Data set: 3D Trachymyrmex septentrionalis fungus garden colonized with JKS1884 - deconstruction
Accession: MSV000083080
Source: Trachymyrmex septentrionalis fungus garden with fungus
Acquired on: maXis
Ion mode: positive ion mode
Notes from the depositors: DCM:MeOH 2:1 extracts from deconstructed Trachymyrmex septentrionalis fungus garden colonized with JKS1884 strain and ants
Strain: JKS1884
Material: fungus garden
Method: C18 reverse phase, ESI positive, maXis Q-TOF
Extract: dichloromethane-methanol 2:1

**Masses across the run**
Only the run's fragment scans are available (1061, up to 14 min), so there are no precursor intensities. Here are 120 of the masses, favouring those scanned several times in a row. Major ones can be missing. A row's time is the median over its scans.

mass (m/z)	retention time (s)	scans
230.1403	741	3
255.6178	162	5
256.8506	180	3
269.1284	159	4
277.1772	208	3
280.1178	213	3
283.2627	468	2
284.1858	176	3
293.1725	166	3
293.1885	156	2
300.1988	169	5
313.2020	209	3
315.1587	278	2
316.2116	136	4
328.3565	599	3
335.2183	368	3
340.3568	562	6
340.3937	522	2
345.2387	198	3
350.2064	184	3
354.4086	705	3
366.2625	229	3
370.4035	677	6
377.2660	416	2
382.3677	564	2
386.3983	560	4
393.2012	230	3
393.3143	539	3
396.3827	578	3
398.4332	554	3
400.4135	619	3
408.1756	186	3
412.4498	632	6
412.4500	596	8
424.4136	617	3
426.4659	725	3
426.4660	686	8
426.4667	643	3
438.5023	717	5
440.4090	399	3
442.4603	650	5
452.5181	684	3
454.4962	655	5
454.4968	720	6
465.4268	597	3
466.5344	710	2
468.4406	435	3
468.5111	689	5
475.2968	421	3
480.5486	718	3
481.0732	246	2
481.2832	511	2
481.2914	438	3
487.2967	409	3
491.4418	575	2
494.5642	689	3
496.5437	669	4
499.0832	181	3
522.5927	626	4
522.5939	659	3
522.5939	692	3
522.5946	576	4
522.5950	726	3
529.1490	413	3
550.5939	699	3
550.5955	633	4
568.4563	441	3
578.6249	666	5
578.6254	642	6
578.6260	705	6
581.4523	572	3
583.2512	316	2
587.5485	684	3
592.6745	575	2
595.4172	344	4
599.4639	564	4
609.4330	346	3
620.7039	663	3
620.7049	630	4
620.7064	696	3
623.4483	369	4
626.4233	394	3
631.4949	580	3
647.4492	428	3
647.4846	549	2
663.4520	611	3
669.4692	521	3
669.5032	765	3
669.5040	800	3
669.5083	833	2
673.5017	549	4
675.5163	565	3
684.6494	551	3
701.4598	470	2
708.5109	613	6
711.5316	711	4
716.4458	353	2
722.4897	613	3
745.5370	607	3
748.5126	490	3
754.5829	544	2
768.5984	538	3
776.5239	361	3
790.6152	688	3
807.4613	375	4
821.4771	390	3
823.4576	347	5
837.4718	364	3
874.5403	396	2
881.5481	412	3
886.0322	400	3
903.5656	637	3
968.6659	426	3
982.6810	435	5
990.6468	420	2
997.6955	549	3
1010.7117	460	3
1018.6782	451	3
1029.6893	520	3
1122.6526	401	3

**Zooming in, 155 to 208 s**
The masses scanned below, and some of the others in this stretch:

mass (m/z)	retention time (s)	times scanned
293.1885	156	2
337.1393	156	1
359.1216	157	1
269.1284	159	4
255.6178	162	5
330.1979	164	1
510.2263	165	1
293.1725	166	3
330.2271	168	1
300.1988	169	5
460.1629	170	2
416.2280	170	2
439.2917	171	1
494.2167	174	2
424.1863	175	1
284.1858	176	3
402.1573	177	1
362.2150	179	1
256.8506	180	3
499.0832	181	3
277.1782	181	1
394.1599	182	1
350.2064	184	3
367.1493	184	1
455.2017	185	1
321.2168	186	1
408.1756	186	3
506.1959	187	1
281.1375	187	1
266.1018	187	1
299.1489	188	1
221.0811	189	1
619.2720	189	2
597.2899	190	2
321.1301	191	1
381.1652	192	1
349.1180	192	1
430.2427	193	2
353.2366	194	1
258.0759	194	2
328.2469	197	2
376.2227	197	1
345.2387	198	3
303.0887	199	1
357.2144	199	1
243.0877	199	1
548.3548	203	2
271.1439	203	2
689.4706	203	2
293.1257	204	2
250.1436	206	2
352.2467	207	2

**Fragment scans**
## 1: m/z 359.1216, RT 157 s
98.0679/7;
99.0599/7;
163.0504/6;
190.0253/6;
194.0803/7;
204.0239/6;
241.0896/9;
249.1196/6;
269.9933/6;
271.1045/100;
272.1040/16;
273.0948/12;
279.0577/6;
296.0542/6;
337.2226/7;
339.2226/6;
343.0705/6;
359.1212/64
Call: Ion C16H20N2NaO6+, likely [M+Na]+ of C16H20N2O6; structure open. Estimated probability 0.80. Class: Carboxylic acids and derivatives. Another ion of the same compound would help confirm this.
Fragment ions: 163.0504: C8H7N2O2+ (C8H13NaO4 lost); 194.0803: C10H12NO3+ (C6H8NNaO3 lost); 271.1045: C13H16N2NaO3+ (C3H4O3 lost); 272.1040: C16H16O4+•; 279.0577: C10H12N2NaO6+ (C6H8 lost); 359.1212: C16H20N2NaO6+ (precursor)

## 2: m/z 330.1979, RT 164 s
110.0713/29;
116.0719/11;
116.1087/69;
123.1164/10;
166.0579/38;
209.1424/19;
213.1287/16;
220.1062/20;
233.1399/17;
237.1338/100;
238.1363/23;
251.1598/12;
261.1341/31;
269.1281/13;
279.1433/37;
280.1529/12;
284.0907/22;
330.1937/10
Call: Low-mass fragments fit 123.1164 C9H15+. No formula scored well. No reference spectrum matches.

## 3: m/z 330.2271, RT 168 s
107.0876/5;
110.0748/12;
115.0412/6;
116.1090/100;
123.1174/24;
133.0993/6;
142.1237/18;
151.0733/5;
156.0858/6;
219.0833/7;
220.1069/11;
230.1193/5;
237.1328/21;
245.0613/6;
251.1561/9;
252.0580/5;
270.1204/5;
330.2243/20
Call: Ion formula probably C17H32NO5+. Some main peaks are unassigned, so the spectrum may be mixed.

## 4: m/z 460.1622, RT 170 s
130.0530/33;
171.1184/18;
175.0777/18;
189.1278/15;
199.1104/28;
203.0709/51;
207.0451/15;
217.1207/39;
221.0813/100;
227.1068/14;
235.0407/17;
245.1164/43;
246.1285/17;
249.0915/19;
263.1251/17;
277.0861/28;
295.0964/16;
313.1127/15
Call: Ion formula probably C20H30NO9S+. Estimated probability 0.51.
Fragment ions: 189.1278: C13H17O+; 203.0709: C12H11O3+; 221.0813: C12H13O4+; 227.1068: C15H15O2+; 245.1164: C15H17O3+; 246.1285: C18H16N+; 249.0915: C17H13O2+; 277.0861: C18H13O3+; 295.0964: C18H15O4+; 313.1127: C18H19NO2S+•

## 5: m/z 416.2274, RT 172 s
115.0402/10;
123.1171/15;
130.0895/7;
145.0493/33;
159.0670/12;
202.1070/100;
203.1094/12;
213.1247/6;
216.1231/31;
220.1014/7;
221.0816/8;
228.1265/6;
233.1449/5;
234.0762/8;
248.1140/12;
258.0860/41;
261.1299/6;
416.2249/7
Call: Ion C20H34NO8+, likely [M+H]+ of C20H33NO8; structure open. A better scan would help confirm this. Estimated probability 0.89.
Fragment ions: 123.1171: C9H15+; 145.0493: C6H9O4+; 159.0670: C10H9NO+•; 202.1070: C9H16NO4+; 216.1231: C10H18NO4+; 221.0816: C12H13O4+; 248.1140: C10H18NO6+ (C10H16O2 lost); 416.2249: C20H34NO8+ (precursor)

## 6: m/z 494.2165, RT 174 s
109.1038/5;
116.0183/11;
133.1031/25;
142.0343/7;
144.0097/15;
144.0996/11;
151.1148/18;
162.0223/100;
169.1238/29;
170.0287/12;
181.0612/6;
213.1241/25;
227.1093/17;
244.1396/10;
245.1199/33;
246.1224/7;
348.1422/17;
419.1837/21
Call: Ion C20H36N3O9S+, likely [M+H]+ of C20H35N3O9S; structure open. Estimated probability 0.90. Class: Carboxylic acids and derivatives.
Structure candidates for C20H35N3O9S [M+H]+, most likely first: NC(CCC(=O)NC(CSC(CCCCCCCO)CC(=O)O)C(=O)NCC(=O)O)C(=O)O (in silico) (18%); not listed (82%)
Fragment ions: 142.0343: C2H8NO6+; 162.0223: C5H8NO3S+; 170.0287: C3H8NO7+; 181.0612: C8H9N2O3+; 213.1241: C10H17N2O3+; 227.1093: C12H19O2S+; 245.1199: C12H21O3S+; 419.1837: C18H31N2O7S+ (C2H5NO2 lost)

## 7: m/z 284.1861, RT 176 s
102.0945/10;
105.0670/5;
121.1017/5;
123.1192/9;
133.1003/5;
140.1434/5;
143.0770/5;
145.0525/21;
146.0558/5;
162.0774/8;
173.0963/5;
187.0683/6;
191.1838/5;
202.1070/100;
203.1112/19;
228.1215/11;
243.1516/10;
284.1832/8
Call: Ion formula probably C15H26NO4+. A better scan would help confirm this. Estimated probability 0.77.
Fragment ions: 121.1017: C9H13+ (C6H13NO4 lost); 133.1003: C10H13+ (C5H13NO4 lost); 140.1434: C9H18N+ (C6H8O4 lost); 145.0525: C9H7NO+•; 173.0963: C12H13O+; 202.1070: C9H16NO4+ (C6H10 lost); 284.1832: C15H26NO4+ (precursor)

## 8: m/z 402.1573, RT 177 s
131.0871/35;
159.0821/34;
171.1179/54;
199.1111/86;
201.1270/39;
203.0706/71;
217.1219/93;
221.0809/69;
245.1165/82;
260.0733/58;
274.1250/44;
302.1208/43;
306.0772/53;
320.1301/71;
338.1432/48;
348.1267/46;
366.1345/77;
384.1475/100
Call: Ion C18H28NO7S+, likely [M+H]+ of C18H27NO7S; structure open. Estimated probability 0.93.
Fragment ions: 199.1111: C14H15O+; 201.1270: C14H17O+; 203.0706: C12H11O3+; 217.1219: C14H17O2+ (C4H11NO5S lost); 221.0809: C12H13O4+ (C6H15NO3S lost); 245.1165: C15H17O3+; 274.1250: C16H20NOS+; 302.1208: C17H20NO2S+; 306.0772: C12H18O7S+•; 320.1301: C17H22NO3S+; 338.1432: C17H24NO4S+ (CH2O2 + H2O lost); 348.1267: C18H22NO4S+ (3 H2O lost); 384.1475: C18H26NO6S+ (H2O lost)

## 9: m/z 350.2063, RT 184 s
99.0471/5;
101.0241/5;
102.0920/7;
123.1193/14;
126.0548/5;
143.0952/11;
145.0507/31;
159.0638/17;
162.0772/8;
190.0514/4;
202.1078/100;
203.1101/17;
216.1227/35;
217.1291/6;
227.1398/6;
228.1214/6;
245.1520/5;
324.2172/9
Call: Ion formula probably C18H28N3O4+. A better scan would help confirm this. Estimated probability 0.74.
Fragment ions: 101.0241: C4H5O3+; 102.0920: C5H12NO+; 126.0548: C6H8NO2+; 202.1078: C9H16NO4+ (C9H12N2 lost); 216.1227: C10H18NO4+ (C8H10N2 lost); 227.1398: C11H19N2O3+ (C7H9NO lost)

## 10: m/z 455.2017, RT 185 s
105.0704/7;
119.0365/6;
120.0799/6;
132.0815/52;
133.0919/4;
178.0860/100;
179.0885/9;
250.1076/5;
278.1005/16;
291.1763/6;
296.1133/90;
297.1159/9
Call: Low-mass fragments fit 132.0815 C9H10N+, 120.0799 C8H10N+, 105.0704 C8H9+. No formula scored well. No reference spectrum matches.

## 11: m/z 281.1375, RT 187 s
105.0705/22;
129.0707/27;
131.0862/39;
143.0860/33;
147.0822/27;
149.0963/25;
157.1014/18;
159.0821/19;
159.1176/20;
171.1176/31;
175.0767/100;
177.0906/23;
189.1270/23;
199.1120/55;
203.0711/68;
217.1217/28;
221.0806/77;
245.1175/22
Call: Ion C15H21O5+, likely [M+H]+ of C15H20O5; structure open. Estimated probability 0.75. Class: Prenol lipids.
Structure candidates for C15H20O5 [M+H]+, most likely first: Koningic acid, CC(C)C1CCC2(CO2)C2C(=O)OCC(C(=O)O)=CC12 (16%); CC(C)C1CCC2=C(C(=O)OC2)C1C=C(CO)C(=O)O (12%); not listed (72%)
Fragment ions: 105.0705: C8H9+ (C7H12O5 lost); 129.0707: C10H9+ (C5H12O5 lost); 131.0862: C10H11+ (C5H10O5 lost); 143.0860: C11H11+ (C4H10O5 lost); 149.0963: C10H13O+ (C5H8O4 lost); 157.1014: C12H13+ (C3H8O5 lost); 159.1176: C12H15+ (C3H6O5 lost); 171.1176: C13H15+ (C2H6O5 lost); 177.0906: C11H13O2+ (C4H8O3 lost); 189.1270: C13H17O+ (C2H4O4 lost); 199.1120: C14H15O+; 203.0711: C12H11O3+; 217.1217: C14H17O2+ (CH2O2 + H2O lost); 221.0806: C12H13O4+ (C3H8O lost); 245.1175: C15H17O3+ (2 H2O lost)

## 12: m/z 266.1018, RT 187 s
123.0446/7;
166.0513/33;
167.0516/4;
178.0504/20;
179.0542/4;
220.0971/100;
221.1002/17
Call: The ion is C13H16NO5+. A better scan would help confirm this. Estimated probability 0.94.
Fragment ions: 123.0446: C7H7O2+ (C6H9NO3 lost); 178.0504: C9H8NO3+ (C4H8O2 lost); 220.0971: C12H14NO3+ (CH2O2 lost)

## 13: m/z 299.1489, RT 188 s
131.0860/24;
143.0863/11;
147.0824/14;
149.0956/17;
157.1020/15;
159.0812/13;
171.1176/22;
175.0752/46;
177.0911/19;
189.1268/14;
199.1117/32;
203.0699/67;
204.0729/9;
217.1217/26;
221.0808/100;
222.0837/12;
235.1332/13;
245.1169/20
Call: [M+H]+, C15H22O6, CC(C)C1CCC2(O)COC(=O)C2C1C=C(CO)C(=O)O, Hydroheptilidic-acid [level 2]. (Lipids and lipid-like molecules / Prenol lipids).
Fragment ions: 131.0860: C10H11+ (C5H12O6 lost); 143.0863: C11H11+; 149.0956: C10H13O+ (C5H10O5 lost); 157.1020: C12H13+; 159.0812: C11H11O+; 171.1176: C13H15+; 177.0911: C11H13O2+ (C4H10O4 lost); 189.1268: C13H17O+ (C2H6O5 lost); 199.1117: C14H15O+; 203.0699: C12H11O3+; 217.1217: C14H17O2+; 221.0808: C12H13O4+; 235.1332: C14H19O3+ (CH2O2 + H2O lost); 245.1169: C15H17O3+ (3 H2O lost)

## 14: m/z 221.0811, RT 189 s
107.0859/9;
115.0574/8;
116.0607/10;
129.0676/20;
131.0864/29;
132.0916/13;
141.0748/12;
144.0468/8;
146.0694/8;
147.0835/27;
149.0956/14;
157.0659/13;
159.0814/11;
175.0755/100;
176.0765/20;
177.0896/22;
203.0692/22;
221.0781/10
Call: Ion formula probably C12H13O4+. Estimated probability 0.71.
Fragment ions: 107.0859: C8H11+ (C4H2O4 lost); 131.0864: C10H11+ (C2H2O4 lost); 149.0956: C10H13O+ (C2O3 lost); 159.0814: C11H11O+ (CH2O3 lost); 175.0755: C11H11O2+ (CH2O2 lost); 203.0692: C12H11O3+ (H2O lost)

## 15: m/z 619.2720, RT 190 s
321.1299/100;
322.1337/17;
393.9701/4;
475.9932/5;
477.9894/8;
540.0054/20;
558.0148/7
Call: Appears at about the same time as scan 13, and together they fit one molecule, C15H22O6, as [M+H]+ there and [2M+Na]+ here. So this ion is probably C30H44NaO12+.
Fragment ions: 321.1299: C15H22NaO6+

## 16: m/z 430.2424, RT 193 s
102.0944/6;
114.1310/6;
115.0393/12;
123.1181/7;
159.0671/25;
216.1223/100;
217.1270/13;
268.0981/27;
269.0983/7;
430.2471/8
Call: Tentatively COC(=O)CCC(=O)OCCN1C(C)(C)CC(OC(=O)CCC(=O)OC)CC1(C)C (C21H35NO8, [M+H]+). Estimated probability 0.66.
Structure candidates for C21H35NO8 [M+H]+, most likely first: COC(=O)CCC(=O)OCCN1C(C)(C)CC(OC(=O)CCC(=O)OC)CC1(C)C (66%); not listed (34%)
Fragment ions: 115.0393: C5H7O3+; 159.0671: C10H9NO+•; 216.1223: C10H18NO4+; 430.2471: C21H36NO8+ (precursor)

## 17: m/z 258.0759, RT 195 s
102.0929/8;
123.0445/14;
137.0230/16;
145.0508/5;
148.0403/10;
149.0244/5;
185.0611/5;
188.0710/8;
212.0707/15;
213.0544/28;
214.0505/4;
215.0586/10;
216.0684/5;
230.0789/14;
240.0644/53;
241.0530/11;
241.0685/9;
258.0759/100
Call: Ion C14H12NO4+, likely [M+H]+ of C14H11NO4; structure open. Estimated probability 0.97.
Structure candidates for C14H11NO4 [M+H]+, most likely first: Clitocybin A, O=C1c2cc(O)cc(O)c2CN1c1ccc(O)cc1 (15%); not listed (85%)
Fragment ions: 123.0445: C7H7O2+ (C7H5NO2 lost); 137.0230: C7H5O3+ (C7H7NO lost); 188.0710: C11H10NO2+ (C3H2O2 lost); 212.0707: C13H10NO2+ (CH2O2 lost); 213.0544: C13H9O3+ (CH3NO lost); 214.0505: C12H8NO3+ (C2H4O lost); 215.0586: C12H9NO3+•; 240.0644: C14H10NO3+ (H2O lost); 258.0759: C14H12NO4+ (precursor)

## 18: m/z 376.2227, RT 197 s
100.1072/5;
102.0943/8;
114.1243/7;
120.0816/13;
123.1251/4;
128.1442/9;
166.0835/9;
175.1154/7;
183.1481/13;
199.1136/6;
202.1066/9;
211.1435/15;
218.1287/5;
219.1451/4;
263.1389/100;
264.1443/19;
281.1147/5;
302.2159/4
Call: Ion C20H30N3O4+, likely [M+H]+ of C20H29N3O4; structure open. Estimated probability 0.92. Class: Carboxylic acids and derivatives.
Structure candidates for C20H29N3O4 [M+H]+, most likely first: Ile-Pro-Phe, CCC(C)C(N)C(=O)N1CCCC1C(=O)NC(Cc1ccccc1)C(=O)O (38%); Leu-Pro-Phe, CC(C)CC(N)C(=O)N1CCCC1C(=O)NC(Cc1ccccc1)C(=O)O (12%); not listed (50%)
Fragment ions: 120.0816: C8H10N+; 128.1442: C8H18N+; 202.1066: C9H16NO4+ (C11H14N2 lost); 211.1435: C11H19N2O2+ (C9H11NO2 lost); 218.1287: C12H16N3O+ (C8H14O3 lost); 263.1389: C14H19N2O3+ (C6H11NO lost)

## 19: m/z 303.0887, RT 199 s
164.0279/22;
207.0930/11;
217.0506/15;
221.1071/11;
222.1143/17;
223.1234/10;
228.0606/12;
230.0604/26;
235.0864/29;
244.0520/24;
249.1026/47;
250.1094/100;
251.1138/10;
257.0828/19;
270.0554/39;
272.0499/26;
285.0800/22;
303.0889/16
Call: C16H16ClN2O2+ fits the precursor's mass; [M+H]+ of C16H15ClN2O2. Structure not assigned.
Fragment ions: 207.0930: C13H16Cl+ (C3N2O2 lost); 221.1071: C15H13N2+ (CH3ClO2 lost); 222.1143: C15H14N2+•; 223.1234: C15H15N2+ (CHClO2 lost); 230.0604: C13H11ClN2+•; 235.0864: C15H11N2O+; 244.0520: C14H11ClNO+ (C2H5NO lost); 249.1026: C16H13N2O+; 250.1094: C16H14N2O+•; 257.0828: C15H14ClN2+ (CH2O2 lost); 270.0554: C15H11ClN2O+•; 285.0800: C16H14ClN2O+ (H2O lost); 303.0889: C16H16ClN2O2+ (precursor)

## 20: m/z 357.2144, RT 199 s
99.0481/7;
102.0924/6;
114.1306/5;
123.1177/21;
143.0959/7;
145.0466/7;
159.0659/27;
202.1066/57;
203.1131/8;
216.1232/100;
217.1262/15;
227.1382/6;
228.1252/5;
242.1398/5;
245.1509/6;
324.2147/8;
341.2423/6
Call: Likely magnesium adduct ion: MgC17H34N2O2Cl+. Estimated probability 0.51.

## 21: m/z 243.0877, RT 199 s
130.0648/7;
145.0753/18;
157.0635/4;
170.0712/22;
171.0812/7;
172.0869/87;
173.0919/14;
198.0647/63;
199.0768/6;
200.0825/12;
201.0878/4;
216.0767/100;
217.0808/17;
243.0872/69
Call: Level 2: lumichrome | C12H10N4O2 | [M+H]+ | Cc1cc2nc3nc(O)nc(O)c3nc2cc1C. (Pteridines and derivatives).
Fragment ions: 130.0648: C9H8N+ (C3H3N3O2 lost); 145.0753: C9H9N2+ (C3H2N2O2 lost); 170.0712: C10H8N3+ (C2H3NO2 lost); 172.0869: C10H10N3+ (C2HNO2 lost); 200.0825: C11H10N3O+ (HNCO lost); 216.0767: C11H10N3O2+ (HCN lost); 243.0872: C12H11N4O2+ (precursor)

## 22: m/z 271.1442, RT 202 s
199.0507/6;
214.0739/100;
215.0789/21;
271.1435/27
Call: Putatively Quinolactacin A (C16H18N2O2, [M+H]+): CCC(C)C1NC(=O)c2c1n(C)c1ccccc1c2=O. Class: Quinolines and derivatives.
Fragment ions: 199.0507: C11H7N2O2+ (C5H12 lost); 214.0739: C12H10N2O2+•; 271.1435: C16H19N2O2+ (precursor)

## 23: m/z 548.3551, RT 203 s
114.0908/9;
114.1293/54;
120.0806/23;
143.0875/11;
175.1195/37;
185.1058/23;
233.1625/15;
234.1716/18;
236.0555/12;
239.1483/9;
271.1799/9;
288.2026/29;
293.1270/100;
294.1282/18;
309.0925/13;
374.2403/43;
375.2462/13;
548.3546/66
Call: Ion formula probably C27H46N7O5+. Estimated probability 0.58.
Fragment ions: 114.0908: C6H12NO+; 120.0806: C8H10N+; 175.1195: C6H15N4O2+; 234.1716: C12H20N5+; 271.1799: C17H23N2O+; 288.2026: C12H26N5O3+; 309.0925: C11H13N6O5+; 374.2403: C16H32N5O5+ (C11H14N2 lost); 548.3546: C27H46N7O5+ (precursor)

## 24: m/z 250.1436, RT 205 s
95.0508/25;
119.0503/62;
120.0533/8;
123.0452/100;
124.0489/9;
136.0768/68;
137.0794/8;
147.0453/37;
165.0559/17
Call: The ion is C14H20NO3+. A better scan would help confirm this.

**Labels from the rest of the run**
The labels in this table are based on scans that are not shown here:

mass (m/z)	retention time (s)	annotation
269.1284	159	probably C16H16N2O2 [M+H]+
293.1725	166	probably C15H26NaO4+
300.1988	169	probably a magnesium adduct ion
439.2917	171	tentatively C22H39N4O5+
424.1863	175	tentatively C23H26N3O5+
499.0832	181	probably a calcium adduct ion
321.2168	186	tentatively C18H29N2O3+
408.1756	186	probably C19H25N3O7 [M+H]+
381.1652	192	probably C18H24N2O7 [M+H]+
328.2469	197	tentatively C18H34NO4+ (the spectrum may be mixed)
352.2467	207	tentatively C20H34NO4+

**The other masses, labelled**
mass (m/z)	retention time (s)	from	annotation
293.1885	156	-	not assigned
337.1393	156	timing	probably [M+H]+ of the molecule that gives 359.1216 (C16H20N2O6)
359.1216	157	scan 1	probably C16H20N2O6 [M+Na]+
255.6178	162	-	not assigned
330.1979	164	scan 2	not assigned
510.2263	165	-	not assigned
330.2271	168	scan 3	tentatively C17H32NO5+ (the spectrum may be mixed)
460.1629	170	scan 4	tentatively C20H30NO9S+
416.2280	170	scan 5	probably C20H33NO8 [M+H]+
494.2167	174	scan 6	probably C20H35N3O9S [M+H]+
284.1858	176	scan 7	tentatively C15H26NO4+
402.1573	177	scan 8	probably C18H27NO7S [M+H]+
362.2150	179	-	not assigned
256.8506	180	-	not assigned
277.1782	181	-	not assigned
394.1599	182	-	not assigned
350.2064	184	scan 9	tentatively C18H28N3O4+
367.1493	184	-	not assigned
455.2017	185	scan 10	not assigned
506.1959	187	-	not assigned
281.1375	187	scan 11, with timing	probably [M+H-H2O]+ of the molecule that gives 299.1489 (putatively Hydroheptilidic-acid)
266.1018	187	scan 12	probably C13H16NO5+
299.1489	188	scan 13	putatively Hydroheptilidic-acid, C15H22O6 [M+H]+
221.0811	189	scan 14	tentatively C12H13O4+
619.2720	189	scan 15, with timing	probably [2M+Na]+ of the molecule that gives 299.1489 (putatively Hydroheptilidic-acid)
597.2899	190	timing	probably [2M+H]+ of the molecule that gives 299.1489 (putatively Hydroheptilidic-acid)
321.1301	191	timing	probably [M+Na]+ of the molecule that gives 299.1489 (putatively Hydroheptilidic-acid)
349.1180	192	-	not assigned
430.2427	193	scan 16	tentatively COC(=O)CCC(=O)OCCN1C(C)(C)CC(OC(=O)CCC(=O)OC)CC1(C)C, C21H35NO8 [M+H]+, usually a lab contaminant
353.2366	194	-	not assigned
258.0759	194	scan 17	probably C14H11NO4 [M+H]+
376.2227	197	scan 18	probably C20H29N3O4 [M+H]+
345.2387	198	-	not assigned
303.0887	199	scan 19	probably C16H15ClN2O2 [M+H]+
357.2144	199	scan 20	probably a magnesium adduct ion
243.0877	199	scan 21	putatively lumichrome, C12H10N4O2 [M+H]+
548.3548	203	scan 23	tentatively C27H46N7O5+
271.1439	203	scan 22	putatively Quinolactacin A, C16H18N2O2 [M+H]+
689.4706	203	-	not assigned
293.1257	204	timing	probably [M+Na]+ of the molecule that gives 271.1439 (putatively Quinolactacin A)
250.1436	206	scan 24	probably C14H20NO3+

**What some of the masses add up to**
- At 157 s, 2 masses probably come from one molecule, C16H20N2O6: 359.1216 [M+Na]+ and 337.1393 [M+H]+.
- At 188 s, 5 masses probably come from one molecule, putatively Hydroheptilidic-acid (C15H22O6): 299.1489 [M+H]+, 321.1301 [M+Na]+, 281.1375 [M+H-H2O]+, 597.2899 [2M+H]+ and 619.2720 [2M+Na]+.
- At 203 s, 2 masses probably come from one molecule, putatively Quinolactacin A (C16H18N2O2): 271.1439 [M+H]+ and 293.1257 [M+Na]+.